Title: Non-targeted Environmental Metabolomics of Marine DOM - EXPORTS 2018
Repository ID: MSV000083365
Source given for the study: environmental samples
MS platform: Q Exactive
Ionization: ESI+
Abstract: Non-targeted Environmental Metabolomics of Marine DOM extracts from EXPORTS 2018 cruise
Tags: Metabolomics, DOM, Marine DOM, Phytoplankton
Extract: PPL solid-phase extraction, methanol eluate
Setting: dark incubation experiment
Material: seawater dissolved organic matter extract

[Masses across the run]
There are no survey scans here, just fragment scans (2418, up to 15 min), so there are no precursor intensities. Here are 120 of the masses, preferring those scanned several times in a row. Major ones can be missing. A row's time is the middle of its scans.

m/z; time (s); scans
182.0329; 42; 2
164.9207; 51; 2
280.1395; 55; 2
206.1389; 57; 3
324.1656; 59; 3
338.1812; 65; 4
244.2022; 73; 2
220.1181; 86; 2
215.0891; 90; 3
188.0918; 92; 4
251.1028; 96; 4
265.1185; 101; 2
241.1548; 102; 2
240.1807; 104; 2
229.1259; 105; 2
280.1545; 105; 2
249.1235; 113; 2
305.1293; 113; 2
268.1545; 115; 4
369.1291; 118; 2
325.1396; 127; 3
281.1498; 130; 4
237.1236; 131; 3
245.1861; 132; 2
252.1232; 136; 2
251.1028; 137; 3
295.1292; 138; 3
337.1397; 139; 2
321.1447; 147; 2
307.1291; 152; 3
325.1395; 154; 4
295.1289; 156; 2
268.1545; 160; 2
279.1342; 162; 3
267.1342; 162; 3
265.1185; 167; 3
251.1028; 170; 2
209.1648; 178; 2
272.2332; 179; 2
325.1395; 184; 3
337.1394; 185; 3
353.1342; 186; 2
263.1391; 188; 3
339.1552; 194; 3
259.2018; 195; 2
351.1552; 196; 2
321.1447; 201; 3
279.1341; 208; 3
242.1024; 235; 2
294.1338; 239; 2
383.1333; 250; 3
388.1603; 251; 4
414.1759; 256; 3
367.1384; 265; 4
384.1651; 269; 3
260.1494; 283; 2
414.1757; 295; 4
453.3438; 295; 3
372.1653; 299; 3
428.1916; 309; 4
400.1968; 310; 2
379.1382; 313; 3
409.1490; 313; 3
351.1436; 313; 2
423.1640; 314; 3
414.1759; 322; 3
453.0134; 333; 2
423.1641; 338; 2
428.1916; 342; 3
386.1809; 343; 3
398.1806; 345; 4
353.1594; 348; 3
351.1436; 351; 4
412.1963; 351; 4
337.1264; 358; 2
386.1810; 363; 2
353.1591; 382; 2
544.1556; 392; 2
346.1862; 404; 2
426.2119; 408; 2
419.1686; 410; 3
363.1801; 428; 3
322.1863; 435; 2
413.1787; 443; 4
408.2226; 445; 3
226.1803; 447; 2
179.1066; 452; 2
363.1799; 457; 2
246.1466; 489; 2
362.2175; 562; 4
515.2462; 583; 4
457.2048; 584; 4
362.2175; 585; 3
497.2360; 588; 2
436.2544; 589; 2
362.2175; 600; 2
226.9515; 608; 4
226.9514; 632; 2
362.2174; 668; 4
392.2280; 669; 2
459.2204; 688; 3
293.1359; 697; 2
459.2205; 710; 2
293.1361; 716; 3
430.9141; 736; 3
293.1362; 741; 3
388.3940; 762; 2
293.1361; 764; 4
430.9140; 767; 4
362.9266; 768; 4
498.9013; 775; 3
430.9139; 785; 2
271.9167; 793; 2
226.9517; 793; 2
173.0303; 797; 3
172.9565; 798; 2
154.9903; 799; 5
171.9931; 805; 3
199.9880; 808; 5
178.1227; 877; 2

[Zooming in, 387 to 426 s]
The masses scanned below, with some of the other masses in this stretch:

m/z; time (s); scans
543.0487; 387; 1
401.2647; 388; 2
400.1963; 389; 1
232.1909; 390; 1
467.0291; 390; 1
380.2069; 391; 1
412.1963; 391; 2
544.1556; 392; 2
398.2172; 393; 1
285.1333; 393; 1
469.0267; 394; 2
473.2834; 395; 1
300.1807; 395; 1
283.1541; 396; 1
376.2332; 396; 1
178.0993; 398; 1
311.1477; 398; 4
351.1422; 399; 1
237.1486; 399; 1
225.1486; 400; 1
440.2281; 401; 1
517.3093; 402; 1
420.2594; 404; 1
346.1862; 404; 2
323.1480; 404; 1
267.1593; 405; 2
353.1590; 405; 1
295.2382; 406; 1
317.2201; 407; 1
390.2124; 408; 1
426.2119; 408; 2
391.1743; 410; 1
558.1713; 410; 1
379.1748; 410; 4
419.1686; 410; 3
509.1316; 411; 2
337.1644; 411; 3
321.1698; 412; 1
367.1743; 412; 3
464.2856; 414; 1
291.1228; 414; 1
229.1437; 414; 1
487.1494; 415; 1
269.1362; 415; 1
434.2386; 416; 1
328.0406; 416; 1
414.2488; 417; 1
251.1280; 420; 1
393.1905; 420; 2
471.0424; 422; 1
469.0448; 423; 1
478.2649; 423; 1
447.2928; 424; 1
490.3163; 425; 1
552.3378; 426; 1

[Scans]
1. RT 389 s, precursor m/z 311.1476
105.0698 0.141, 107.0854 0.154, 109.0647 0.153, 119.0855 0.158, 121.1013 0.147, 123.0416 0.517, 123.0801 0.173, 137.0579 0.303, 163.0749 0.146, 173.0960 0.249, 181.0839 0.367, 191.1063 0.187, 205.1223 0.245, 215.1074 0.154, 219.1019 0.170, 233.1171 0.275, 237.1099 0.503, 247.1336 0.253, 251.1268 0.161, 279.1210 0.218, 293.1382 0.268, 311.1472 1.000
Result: Best ion formula, uncertain: C14H24NaO6+. A better scan would help confirm this. (p = 0.71).
Peak assignments: m/z 105.0698 C8H9+; m/z 107.0854 C8H11+; m/z 109.0647 C7H9O+; m/z 119.0855 C9H11+; m/z 121.1013 C9H13+; m/z 123.0416 C5H8NaO2+; m/z 137.0579 C6H10NaO2+; m/z 163.0749 C10H11O2+; m/z 173.0960 C12H13O+; m/z 181.0839 C8H14NaO3+; m/z 191.1063 C12H15O2+; m/z 205.1223 C13H17O2+; m/z 215.1074 C14H15O2+; m/z 219.1019 C13H15O3+; m/z 233.1171 C14H17O3+; m/z 237.1099 C11H18NaO4+; m/z 279.1210 C13H20NaO5+; m/z 311.1472 precursor

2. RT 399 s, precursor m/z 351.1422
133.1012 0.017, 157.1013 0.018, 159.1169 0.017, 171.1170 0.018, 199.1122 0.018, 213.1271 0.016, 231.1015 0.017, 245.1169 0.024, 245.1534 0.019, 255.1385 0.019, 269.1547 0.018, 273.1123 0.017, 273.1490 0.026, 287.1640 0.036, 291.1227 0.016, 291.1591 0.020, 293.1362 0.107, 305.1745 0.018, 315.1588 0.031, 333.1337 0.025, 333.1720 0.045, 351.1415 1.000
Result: Likely calcium adduct ion: CaC16H27N2O2S+. (p = 0.53)

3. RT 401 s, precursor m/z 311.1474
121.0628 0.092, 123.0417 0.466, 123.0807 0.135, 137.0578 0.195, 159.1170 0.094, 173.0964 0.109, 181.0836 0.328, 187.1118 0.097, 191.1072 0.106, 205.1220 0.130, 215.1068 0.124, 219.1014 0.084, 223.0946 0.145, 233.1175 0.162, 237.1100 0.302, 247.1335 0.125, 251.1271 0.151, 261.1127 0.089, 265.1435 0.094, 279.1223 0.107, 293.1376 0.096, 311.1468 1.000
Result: Best ion formula, uncertain: C14H24NaO6+. A better scan would help confirm this. (p = 0.60).
Peak assignments: m/z 121.0628 C6H10NaO+; m/z 123.0417 C5H8NaO2+; m/z 137.0578 C6H10NaO2+; m/z 159.1170 C12H15+; m/z 173.0964 C12H13O+; m/z 181.0836 C8H14NaO3+; m/z 187.1118 C13H15O+; m/z 191.1072 C12H15O2+; m/z 205.1220 C13H17O2+; m/z 215.1068 C14H15O2+; m/z 219.1014 C13H15O3+; m/z 223.0946 C10H16NaO4+; m/z 233.1175 C14H17O3+; m/z 237.1100 C11H18NaO4+; m/z 251.1271 C14H19O4+; m/z 311.1468 precursor

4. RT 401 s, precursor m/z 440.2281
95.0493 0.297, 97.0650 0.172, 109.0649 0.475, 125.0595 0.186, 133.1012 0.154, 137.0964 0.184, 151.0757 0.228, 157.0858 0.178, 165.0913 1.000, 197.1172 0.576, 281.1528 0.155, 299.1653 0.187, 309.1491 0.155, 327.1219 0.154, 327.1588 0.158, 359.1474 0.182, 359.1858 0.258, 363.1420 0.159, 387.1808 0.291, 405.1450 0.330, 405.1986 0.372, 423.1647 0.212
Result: C22H34NO8+; most likely C22H30O8 as [M+NH4]+. No structure assigned. (p = 0.78). Likely class: Prenol lipids.
Peak assignments: m/z 95.0493 C6H7O+; m/z 97.0650 C6H9O+; m/z 109.0649 C7H9O+; m/z 125.0595 C7H9O2+; m/z 133.1012 C10H13+; m/z 137.0964 C9H13O+; m/z 151.0757 C9H11O2+; m/z 157.0858 C8H13O3+; m/z 165.0913 C10H13O2+; m/z 197.1172 C11H17O3+; m/z 281.1528 C19H21O2+; m/z 299.1653 C19H23O3+; m/z 309.1491 C20H21O3+; m/z 327.1219 C19H19O5+; m/z 327.1588 C20H23O4+; m/z 359.1858 C21H27O5+; m/z 387.1808 C22H27O6+
Chance of each structure for C22H30O8 [M+NH4]+: Xerophilusin G, C=C1C(=O)C23C(O)C1CCC2C12COC3(O)C(O)C1C(C)(COC(C)=O)CCC2O 0.38; Adenolin B, C=C1C(=O)C23CC1CC(O)C2C12COC3(O)C(O)C1C(C)(COC(C)=O)CCC2O 0.15; C=C1C(=O)C23C(O)C1CCC2C12CCC(O)C(C)(COC(C)=O)C1C(O)C3(O)OC2 0.06; none of these 0.41

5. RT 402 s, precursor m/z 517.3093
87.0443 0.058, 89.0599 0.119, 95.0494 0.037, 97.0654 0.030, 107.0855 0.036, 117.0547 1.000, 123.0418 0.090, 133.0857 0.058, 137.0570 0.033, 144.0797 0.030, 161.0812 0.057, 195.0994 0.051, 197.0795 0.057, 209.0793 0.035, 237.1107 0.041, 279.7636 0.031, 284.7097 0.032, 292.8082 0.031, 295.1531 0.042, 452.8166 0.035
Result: By mass alone: 161.0812 C7H13O4+, 133.0857 C6H13O3+, 117.0547 C5H9O3+, 89.0599 C4H9O2+, 87.0443 C4H7O2+.

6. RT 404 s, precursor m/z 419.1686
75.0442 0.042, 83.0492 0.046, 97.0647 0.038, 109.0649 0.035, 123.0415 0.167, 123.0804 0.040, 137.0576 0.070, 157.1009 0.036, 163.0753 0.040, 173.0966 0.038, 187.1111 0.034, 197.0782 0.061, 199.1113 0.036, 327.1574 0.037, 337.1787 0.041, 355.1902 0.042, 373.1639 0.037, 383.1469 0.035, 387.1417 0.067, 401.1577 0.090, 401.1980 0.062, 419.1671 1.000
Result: Ranked ion formulas (unconfirmed): C20H28NaO8+, score 0.31. Losses from the precursor: H2O to 401.1577, CH4O to 387.1417, 2 H2O to 383.1469, CH2O2 to 373.1639. By mass alone: 157.1009 C12H13+, 109.0649 C7H9O+, 97.0647 C6H9O+, 83.0492 C5H7O+, 75.0442 C3H7O2+.

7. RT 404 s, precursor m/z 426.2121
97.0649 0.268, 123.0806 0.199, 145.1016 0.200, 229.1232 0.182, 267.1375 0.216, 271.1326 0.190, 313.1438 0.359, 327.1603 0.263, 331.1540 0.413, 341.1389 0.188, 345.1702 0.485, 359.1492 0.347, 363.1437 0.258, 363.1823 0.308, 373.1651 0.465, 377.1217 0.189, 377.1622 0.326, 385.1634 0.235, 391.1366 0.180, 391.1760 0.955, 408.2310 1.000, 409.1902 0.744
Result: Losses from the precursor: H2O + NH3 to 391.1760. By mass alone: 145.1016 C11H13+, 97.0649 C6H9O+.

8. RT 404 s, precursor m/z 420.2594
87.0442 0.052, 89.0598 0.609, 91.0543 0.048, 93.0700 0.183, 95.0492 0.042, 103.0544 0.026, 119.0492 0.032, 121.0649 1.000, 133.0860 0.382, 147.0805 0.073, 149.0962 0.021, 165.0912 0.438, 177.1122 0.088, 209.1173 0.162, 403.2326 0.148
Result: Likely OCCOCCOCCOCCOCCOCCOCCOc1ccccc1 (C20H34O8, [M+NH4]+). (p = 0.78).
Peak assignments: m/z 87.0442 C4H7O2+; m/z 89.0598 C4H9O2+ (*CCOCCO); m/z 91.0543 C7H7+; m/z 93.0700 C7H9+; m/z 95.0492 C6H7O+ (*Oc1ccccc1); m/z 121.0649 C8H9O+ (*CCOc1ccccc1); m/z 133.0860 C6H13O3+ (*CCOCCOCCO); m/z 147.0805 C10H11O+; m/z 165.0912 C10H13O2+ (*CCOCCOc1ccccc1); m/z 177.1122 C8H17O4+ (*CCOCCOCCOCCO); m/z 209.1173 C12H17O3+ (*CCOCCOCCOc1ccccc1); m/z 403.2326 C20H35O8+
Chance of each structure for C20H34O8 [M+NH4]+: OCCOCCOCCOCCOCCOCCOCCOc1ccccc1 0.78; none of these 0.22

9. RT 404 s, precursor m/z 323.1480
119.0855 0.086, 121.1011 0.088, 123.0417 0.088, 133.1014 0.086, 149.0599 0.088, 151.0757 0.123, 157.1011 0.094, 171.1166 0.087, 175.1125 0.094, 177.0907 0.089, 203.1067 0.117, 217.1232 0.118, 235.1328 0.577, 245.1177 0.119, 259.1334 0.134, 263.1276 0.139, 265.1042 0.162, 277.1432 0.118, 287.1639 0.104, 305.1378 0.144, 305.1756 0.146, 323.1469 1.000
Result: Ranked ion formulas (unconfirmed): C17H23O6+, score 0.66. The first would be C17H22O6 as [M+H]+. Assuming C17H23O6+: assigned ions: 305.1378 C17H21O5+, 277.1432 C16H21O4+, 263.1276 C15H19O4+, 259.1334 C16H19O3+, 245.1177 C15H17O3+, 235.1328 C14H19O3+, 217.1232 C14H17O2+, 203.1067 C13H15O2+, 177.0907 C11H13O2+, 175.1125 C12H15O+, 171.1166 C13H15+, 157.1011 C12H13+, 151.0757 C9H11O2+, 149.0599 C9H9O2+, 133.1014 C10H13+, 121.1011 C9H13+, 119.0855 C9H11+. Losses from the precursor: H2O to 305.1378, CH2O2 to 277.1432, C2H4O2 to 263.1276, C6H10O4 to 177.0907.

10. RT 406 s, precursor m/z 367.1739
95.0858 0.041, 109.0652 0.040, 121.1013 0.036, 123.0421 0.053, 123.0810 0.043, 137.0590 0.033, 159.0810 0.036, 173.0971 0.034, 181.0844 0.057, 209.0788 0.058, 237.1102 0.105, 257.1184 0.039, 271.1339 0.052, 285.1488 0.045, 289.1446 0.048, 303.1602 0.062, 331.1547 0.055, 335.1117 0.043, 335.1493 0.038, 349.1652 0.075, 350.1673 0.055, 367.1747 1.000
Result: Best ion formula, uncertain: C19H27O7+. A better scan would help confirm this. (p = 0.78).
Peak assignments: m/z 95.0858 C7H11+; m/z 109.0652 C7H9O+; m/z 121.1013 C9H13+; m/z 137.0590 C8H9O2+; m/z 159.0810 C11H11O+; m/z 173.0971 C12H13O+; m/z 271.1339 C17H19O3+; m/z 285.1488 C18H21O3+; m/z 303.1602 C18H23O4+; m/z 331.1547 C19H23O5+; m/z 335.1493 C18H23O6+; m/z 349.1652 C19H25O6+; m/z 367.1747 precursor

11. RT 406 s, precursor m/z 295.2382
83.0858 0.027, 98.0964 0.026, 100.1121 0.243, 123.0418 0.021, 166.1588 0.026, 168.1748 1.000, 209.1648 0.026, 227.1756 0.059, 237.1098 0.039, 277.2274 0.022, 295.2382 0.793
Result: The ion is C17H31N2O2+. (p = 0.97).
Peak assignments: m/z 100.1121 C6H14N+; m/z 168.1748 C11H22N+; m/z 227.1756 C12H23N2O2+; m/z 295.2382 precursor

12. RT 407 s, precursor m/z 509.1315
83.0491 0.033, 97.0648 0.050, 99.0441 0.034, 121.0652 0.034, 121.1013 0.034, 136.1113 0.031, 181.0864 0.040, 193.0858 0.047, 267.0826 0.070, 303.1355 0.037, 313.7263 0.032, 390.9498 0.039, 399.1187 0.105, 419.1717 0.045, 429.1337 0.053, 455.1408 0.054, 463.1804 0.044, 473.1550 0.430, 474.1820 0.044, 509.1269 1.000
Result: Losses from the precursor: HCl to 473.1550. By mass alone: 121.1013 C9H13+, 121.0652 C8H9O+, 99.0441 C5H7O2+, 97.0648 C6H9O+, 83.0491 C5H7O+.

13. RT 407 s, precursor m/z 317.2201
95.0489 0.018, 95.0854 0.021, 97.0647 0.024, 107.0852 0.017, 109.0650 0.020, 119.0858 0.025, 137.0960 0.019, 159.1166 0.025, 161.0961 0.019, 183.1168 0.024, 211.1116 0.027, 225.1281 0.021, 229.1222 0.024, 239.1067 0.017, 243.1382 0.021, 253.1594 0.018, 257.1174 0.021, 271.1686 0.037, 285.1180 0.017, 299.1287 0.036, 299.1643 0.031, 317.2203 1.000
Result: The ion is C17H30N2NaO2+. Another ion of the same compound would help confirm this. (p = 0.95).
Peak assignments: m/z 95.0489 C6H7O+; m/z 95.0854 C7H11+; m/z 97.0647 C6H9O+; m/z 107.0852 C8H11+; m/z 109.0650 C7H9O+; m/z 119.0858 C9H11+; m/z 137.0960 C9H13O+; m/z 159.1166 C12H15+; m/z 161.0961 C11H13O+; m/z 183.1168 C14H15+; m/z 317.2203 precursor

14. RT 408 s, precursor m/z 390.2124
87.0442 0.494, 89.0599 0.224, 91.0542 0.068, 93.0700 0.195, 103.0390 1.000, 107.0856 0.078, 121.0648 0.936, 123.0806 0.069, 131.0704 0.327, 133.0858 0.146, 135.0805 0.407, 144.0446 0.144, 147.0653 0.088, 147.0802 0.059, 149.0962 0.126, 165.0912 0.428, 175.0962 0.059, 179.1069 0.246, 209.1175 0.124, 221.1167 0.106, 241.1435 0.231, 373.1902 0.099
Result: [M+NH4]+ of C18H28O8; best candidate, uncertain: O=C(O)COCCOCCOCCOCCOCCOc1ccccc1. (p = 0.53).
Peak assignments: m/z 87.0442 C4H7O2+; m/z 89.0599 C4H9O2+; m/z 91.0542 C7H7+; m/z 93.0700 C7H9+; m/z 103.0390 C4H7O3+; m/z 107.0856 C8H11+; m/z 121.0648 C8H9O+; m/z 131.0704 C6H11O3+; m/z 133.0858 C6H13O3+; m/z 135.0805 C9H11O+; m/z 147.0653 C6H11O4+; m/z 147.0802 C10H11O+; m/z 149.0962 C10H13O+; m/z 165.0912 C10H13O2+; m/z 175.0962 C8H15O4+; m/z 179.1069 C11H15O2+; m/z 209.1175 C12H17O3+; m/z 241.1435 C13H21O4+
Chance of each structure for C18H28O8 [M+NH4]+: O=C(O)COCCOCCOCCOCCOCCOc1ccccc1 0.53; none of these 0.47

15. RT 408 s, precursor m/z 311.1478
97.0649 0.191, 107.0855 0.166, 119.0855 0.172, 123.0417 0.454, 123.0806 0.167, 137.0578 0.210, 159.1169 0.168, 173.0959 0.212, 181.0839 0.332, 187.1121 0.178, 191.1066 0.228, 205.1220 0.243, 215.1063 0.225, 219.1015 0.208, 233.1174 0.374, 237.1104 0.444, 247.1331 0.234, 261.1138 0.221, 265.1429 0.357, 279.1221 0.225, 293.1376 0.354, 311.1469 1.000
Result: Best ion formula, uncertain: C14H24NaO6+. A better scan would help confirm this. (p = 0.59).
Peak assignments: m/z 97.0649 C6H9O+; m/z 107.0855 C8H11+; m/z 119.0855 C9H11+; m/z 123.0417 C5H8NaO2+; m/z 137.0578 C6H10NaO2+; m/z 159.1169 C12H15+; m/z 173.0959 C12H13O+; m/z 181.0839 C8H14NaO3+; m/z 187.1121 C13H15O+; m/z 191.1066 C12H15O2+; m/z 205.1220 C13H17O2+; m/z 215.1063 C14H15O2+; m/z 219.1015 C13H15O3+; m/z 233.1174 C14H17O3+; m/z 237.1104 C11H18NaO4+; m/z 311.1469 precursor

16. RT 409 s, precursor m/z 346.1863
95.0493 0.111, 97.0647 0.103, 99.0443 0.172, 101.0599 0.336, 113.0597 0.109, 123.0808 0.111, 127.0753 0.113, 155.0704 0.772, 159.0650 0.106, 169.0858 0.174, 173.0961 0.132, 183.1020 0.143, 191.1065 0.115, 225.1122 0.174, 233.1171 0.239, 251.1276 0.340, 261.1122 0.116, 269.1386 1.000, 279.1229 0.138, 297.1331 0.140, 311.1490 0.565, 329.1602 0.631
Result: C16H28NO7+; most likely C16H24O7 as [M+NH4]+. No structure assigned. (p = 0.98).
Peak assignments: m/z 95.0493 C6H7O+; m/z 97.0647 C6H9O+; m/z 99.0443 C5H7O2+; m/z 101.0599 C5H9O2+; m/z 113.0597 C6H9O2+; m/z 127.0753 C7H11O2+; m/z 155.0704 C8H11O3+; m/z 159.0650 C7H11O4+; m/z 169.0858 C9H13O3+; m/z 173.0961 C12H13O+; m/z 183.1020 C10H15O3+; m/z 225.1122 C12H17O4+; m/z 233.1171 C14H17O3+; m/z 251.1276 C14H19O4+; m/z 261.1122 C15H17O4+; m/z 269.1386 C14H21O5+; m/z 279.1229 C15H19O5+; m/z 297.1331 C15H21O6+; m/z 311.1490 C16H23O6+; m/z 329.1602 C16H25O7+

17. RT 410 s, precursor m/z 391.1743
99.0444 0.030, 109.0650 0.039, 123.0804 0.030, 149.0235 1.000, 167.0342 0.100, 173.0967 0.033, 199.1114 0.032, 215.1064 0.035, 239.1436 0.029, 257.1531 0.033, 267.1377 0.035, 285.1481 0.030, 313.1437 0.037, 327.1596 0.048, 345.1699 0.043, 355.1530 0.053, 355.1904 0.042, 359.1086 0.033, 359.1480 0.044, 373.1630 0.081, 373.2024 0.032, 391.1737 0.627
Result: C21H27O7+; most likely C21H26O7 as [M+H]+. No structure assigned. (p = 0.80).
Peak assignments: m/z 149.0235 C8H5O3+; m/z 167.0342 C8H7O4+; m/z 327.1596 C20H23O4+; m/z 345.1699 C20H25O5+; m/z 359.1480 C20H23O6+; m/z 391.1737 precursor

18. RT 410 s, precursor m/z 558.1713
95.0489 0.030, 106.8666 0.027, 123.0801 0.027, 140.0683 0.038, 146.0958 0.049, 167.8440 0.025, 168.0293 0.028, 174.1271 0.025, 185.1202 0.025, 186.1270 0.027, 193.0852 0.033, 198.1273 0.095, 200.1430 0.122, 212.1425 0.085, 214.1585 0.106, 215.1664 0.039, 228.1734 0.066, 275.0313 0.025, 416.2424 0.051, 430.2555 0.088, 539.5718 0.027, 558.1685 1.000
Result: By mass alone: 95.0489 C6H7O+.

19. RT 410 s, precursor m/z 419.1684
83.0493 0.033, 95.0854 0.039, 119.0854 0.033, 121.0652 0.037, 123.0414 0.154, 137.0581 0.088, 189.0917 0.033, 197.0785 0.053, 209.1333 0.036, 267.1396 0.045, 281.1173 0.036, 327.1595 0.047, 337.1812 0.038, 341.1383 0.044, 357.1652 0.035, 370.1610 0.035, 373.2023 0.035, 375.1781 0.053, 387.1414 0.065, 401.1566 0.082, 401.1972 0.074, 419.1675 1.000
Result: Best ion formula, uncertain: C20H28NaO8+. (p = 0.54).
Peak assignments: m/z 83.0493 C5H7O+; m/z 95.0854 C7H11+; m/z 119.0854 C9H11+; m/z 121.0652 C8H9O+; m/z 123.0414 C5H8NaO2+; m/z 137.0581 C6H10NaO2+; m/z 189.0917 C12H13O2+; m/z 197.0785 C8H14NaO4+; m/z 209.1333 C16H17+; m/z 281.1173 C18H17O3+; m/z 327.1595 C20H23O4+; m/z 341.1383 C20H21O5+; m/z 375.1781 C19H28NaO6+; m/z 387.1414 C19H24NaO7+; m/z 401.1566 C20H26NaO7+; m/z 419.1675 precursor

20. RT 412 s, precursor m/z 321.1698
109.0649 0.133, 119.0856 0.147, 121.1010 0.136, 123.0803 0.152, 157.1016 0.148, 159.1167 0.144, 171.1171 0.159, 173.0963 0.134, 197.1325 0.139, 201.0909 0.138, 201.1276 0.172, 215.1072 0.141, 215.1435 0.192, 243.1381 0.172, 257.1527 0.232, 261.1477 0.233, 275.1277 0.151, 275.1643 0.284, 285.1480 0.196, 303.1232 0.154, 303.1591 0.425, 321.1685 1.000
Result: C18H25O5+; most likely C18H24O5 as [M+H]+. No structure assigned. (p = 0.86).
Peak assignments: m/z 109.0649 C7H9O+; m/z 119.0856 C9H11+; m/z 121.1010 C9H13+; m/z 157.1016 C12H13+; m/z 159.1167 C12H15+; m/z 171.1171 C13H15+; m/z 173.0963 C12H13O+; m/z 197.1325 C15H17+; m/z 201.0909 C13H13O2+; m/z 201.1276 C14H17O+; m/z 215.1072 C14H15O2+; m/z 215.1435 C15H19O+; m/z 243.1381 C16H19O2+; m/z 261.1477 C16H21O3+; m/z 275.1277 C16H19O4+; m/z 275.1643 C17H23O3+; m/z 285.1480 C18H21O3+; m/z 303.1591 C18H23O4+; m/z 321.1685 precursor

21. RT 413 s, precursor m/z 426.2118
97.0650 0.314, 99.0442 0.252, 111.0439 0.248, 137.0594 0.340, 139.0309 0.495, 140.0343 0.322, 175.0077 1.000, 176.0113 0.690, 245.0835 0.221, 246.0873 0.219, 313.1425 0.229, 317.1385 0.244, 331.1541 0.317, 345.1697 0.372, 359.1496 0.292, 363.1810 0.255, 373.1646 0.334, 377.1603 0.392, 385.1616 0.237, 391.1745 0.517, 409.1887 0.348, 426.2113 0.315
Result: Best ion formula, uncertain: C21H32NO8+. (p = 0.57).
Peak assignments: m/z 97.0650 C6H9O+; m/z 99.0442 C5H7O2+; m/z 111.0439 C6H7O2+; m/z 137.0594 C8H9O2+; m/z 317.1385 C18H21O5+; m/z 331.1541 C19H23O5+; m/z 345.1697 C20H25O5+; m/z 359.1496 C20H23O6+; m/z 363.1810 C20H27O6+; m/z 373.1646 C21H25O6+; m/z 377.1603 C20H25O7+; m/z 391.1745 C21H27O7+; m/z 426.2113 precursor

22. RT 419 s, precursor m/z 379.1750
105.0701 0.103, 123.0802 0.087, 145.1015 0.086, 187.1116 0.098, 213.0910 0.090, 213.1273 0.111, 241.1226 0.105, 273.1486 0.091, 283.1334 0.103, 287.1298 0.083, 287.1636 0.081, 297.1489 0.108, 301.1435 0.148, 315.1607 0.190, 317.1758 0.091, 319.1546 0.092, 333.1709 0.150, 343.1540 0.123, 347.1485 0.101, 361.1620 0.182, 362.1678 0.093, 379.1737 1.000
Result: C20H27O7+; most likely C20H26O7 as [M+H]+. No structure assigned. (p = 0.90).
Peak assignments: m/z 105.0701 C8H9+; m/z 145.1015 C11H13+; m/z 187.1116 C13H15O+; m/z 213.0910 C14H13O2+; m/z 213.1273 C15H17O+; m/z 241.1226 C16H17O2+; m/z 273.1486 C17H21O3+; m/z 283.1334 C18H19O3+; m/z 287.1636 C18H23O3+; m/z 297.1489 C19H21O3+; m/z 301.1435 C18H21O4+; m/z 317.1758 C19H25O4+; m/z 319.1546 C18H23O5+; m/z 343.1540 C20H23O5+; m/z 347.1485 C19H23O6+; m/z 379.1737 precursor

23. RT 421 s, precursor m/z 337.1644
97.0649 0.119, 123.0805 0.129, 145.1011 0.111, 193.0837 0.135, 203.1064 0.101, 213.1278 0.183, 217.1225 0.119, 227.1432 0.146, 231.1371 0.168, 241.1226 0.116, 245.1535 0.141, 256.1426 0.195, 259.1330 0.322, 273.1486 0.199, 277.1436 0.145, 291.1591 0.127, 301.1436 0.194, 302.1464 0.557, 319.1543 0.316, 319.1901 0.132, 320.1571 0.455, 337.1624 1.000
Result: Losses from the precursor: H2O to 319.1543, 2 H2O to 301.1436, C2H4O2 to 277.1436, CH2O2 + H2O to 273.1486. By mass alone: 145.1011 C11H13+, 97.0649 C6H9O+.

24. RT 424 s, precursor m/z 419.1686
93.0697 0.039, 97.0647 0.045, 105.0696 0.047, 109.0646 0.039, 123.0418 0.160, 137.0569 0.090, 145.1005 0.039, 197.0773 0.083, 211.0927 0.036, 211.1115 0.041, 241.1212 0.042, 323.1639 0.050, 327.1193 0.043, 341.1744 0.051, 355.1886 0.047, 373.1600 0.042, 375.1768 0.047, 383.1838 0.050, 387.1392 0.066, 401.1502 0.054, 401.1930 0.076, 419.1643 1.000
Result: By mass alone: 109.0646 C7H9O+, 105.0696 C8H9+, 97.0647 C6H9O+, 93.0697 C7H9+.

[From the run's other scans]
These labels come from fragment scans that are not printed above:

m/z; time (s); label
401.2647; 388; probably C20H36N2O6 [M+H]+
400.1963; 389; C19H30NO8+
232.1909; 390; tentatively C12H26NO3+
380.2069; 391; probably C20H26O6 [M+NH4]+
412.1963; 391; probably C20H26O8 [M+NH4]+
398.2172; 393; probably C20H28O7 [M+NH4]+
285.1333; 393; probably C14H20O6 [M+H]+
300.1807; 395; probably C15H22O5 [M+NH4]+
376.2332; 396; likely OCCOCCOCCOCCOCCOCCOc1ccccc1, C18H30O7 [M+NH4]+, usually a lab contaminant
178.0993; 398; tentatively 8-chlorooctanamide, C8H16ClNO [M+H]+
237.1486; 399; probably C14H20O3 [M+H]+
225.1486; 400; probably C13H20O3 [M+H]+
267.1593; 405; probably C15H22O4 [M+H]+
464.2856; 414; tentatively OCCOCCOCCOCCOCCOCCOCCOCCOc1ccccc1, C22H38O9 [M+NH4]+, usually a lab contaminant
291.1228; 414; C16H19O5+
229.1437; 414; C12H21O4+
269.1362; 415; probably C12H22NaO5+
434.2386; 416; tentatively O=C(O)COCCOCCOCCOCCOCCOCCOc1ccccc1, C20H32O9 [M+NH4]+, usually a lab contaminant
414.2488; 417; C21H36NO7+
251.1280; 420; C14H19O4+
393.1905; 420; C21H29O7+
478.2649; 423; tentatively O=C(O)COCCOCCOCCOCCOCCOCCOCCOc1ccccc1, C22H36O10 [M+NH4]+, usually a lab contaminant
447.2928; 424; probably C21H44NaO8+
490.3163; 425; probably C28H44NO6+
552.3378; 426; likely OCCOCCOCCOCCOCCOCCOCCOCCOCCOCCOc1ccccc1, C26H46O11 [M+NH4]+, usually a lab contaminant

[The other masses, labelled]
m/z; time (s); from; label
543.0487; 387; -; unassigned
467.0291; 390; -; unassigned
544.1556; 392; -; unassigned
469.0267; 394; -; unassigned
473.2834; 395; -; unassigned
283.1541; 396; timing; probably [M+H]+ of the molecule that gives 300.1807 (C15H22O5)
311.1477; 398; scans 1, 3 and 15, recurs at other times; tentatively C14H24NaO6+ (perhaps background, or a peak's tail)
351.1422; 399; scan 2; probably a calcium adduct ion
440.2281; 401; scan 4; probably C22H30O8 [M+NH4]+
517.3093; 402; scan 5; unassigned
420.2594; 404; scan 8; likely OCCOCCOCCOCCOCCOCCOCCOc1ccccc1, C20H34O8 [M+NH4]+, usually a lab contaminant
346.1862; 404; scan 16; probably C16H24O7 [M+NH4]+
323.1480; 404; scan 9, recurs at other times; unassigned (perhaps background, or a peak's tail)
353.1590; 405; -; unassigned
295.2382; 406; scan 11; C17H31N2O2+
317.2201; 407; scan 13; probably C17H30N2NaO2+
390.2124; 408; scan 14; tentatively O=C(O)COCCOCCOCCOCCOCCOc1ccccc1, C18H28O8 [M+NH4]+, usually a lab contaminant
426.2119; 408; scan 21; tentatively C21H32NO8+
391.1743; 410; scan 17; probably C21H26O7 [M+H]+
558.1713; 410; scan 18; unassigned
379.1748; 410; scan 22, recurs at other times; probably C20H26O7 [M+H]+ (perhaps background, or a peak's tail)
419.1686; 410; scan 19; tentatively C20H28NaO8+
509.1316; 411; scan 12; unassigned
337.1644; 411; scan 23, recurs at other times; unassigned (perhaps background, or a peak's tail)
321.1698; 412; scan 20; probably C18H24O5 [M+H]+
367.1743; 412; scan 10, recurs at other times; tentatively C19H27O7+ (perhaps background, or a peak's tail)
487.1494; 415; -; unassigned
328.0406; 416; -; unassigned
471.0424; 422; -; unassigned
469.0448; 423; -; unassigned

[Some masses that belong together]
- At 395 s, 2 masses probably come from one molecule, C15H22O5: 300.1807 [M+NH4]+ and 283.1541 [M+H]+.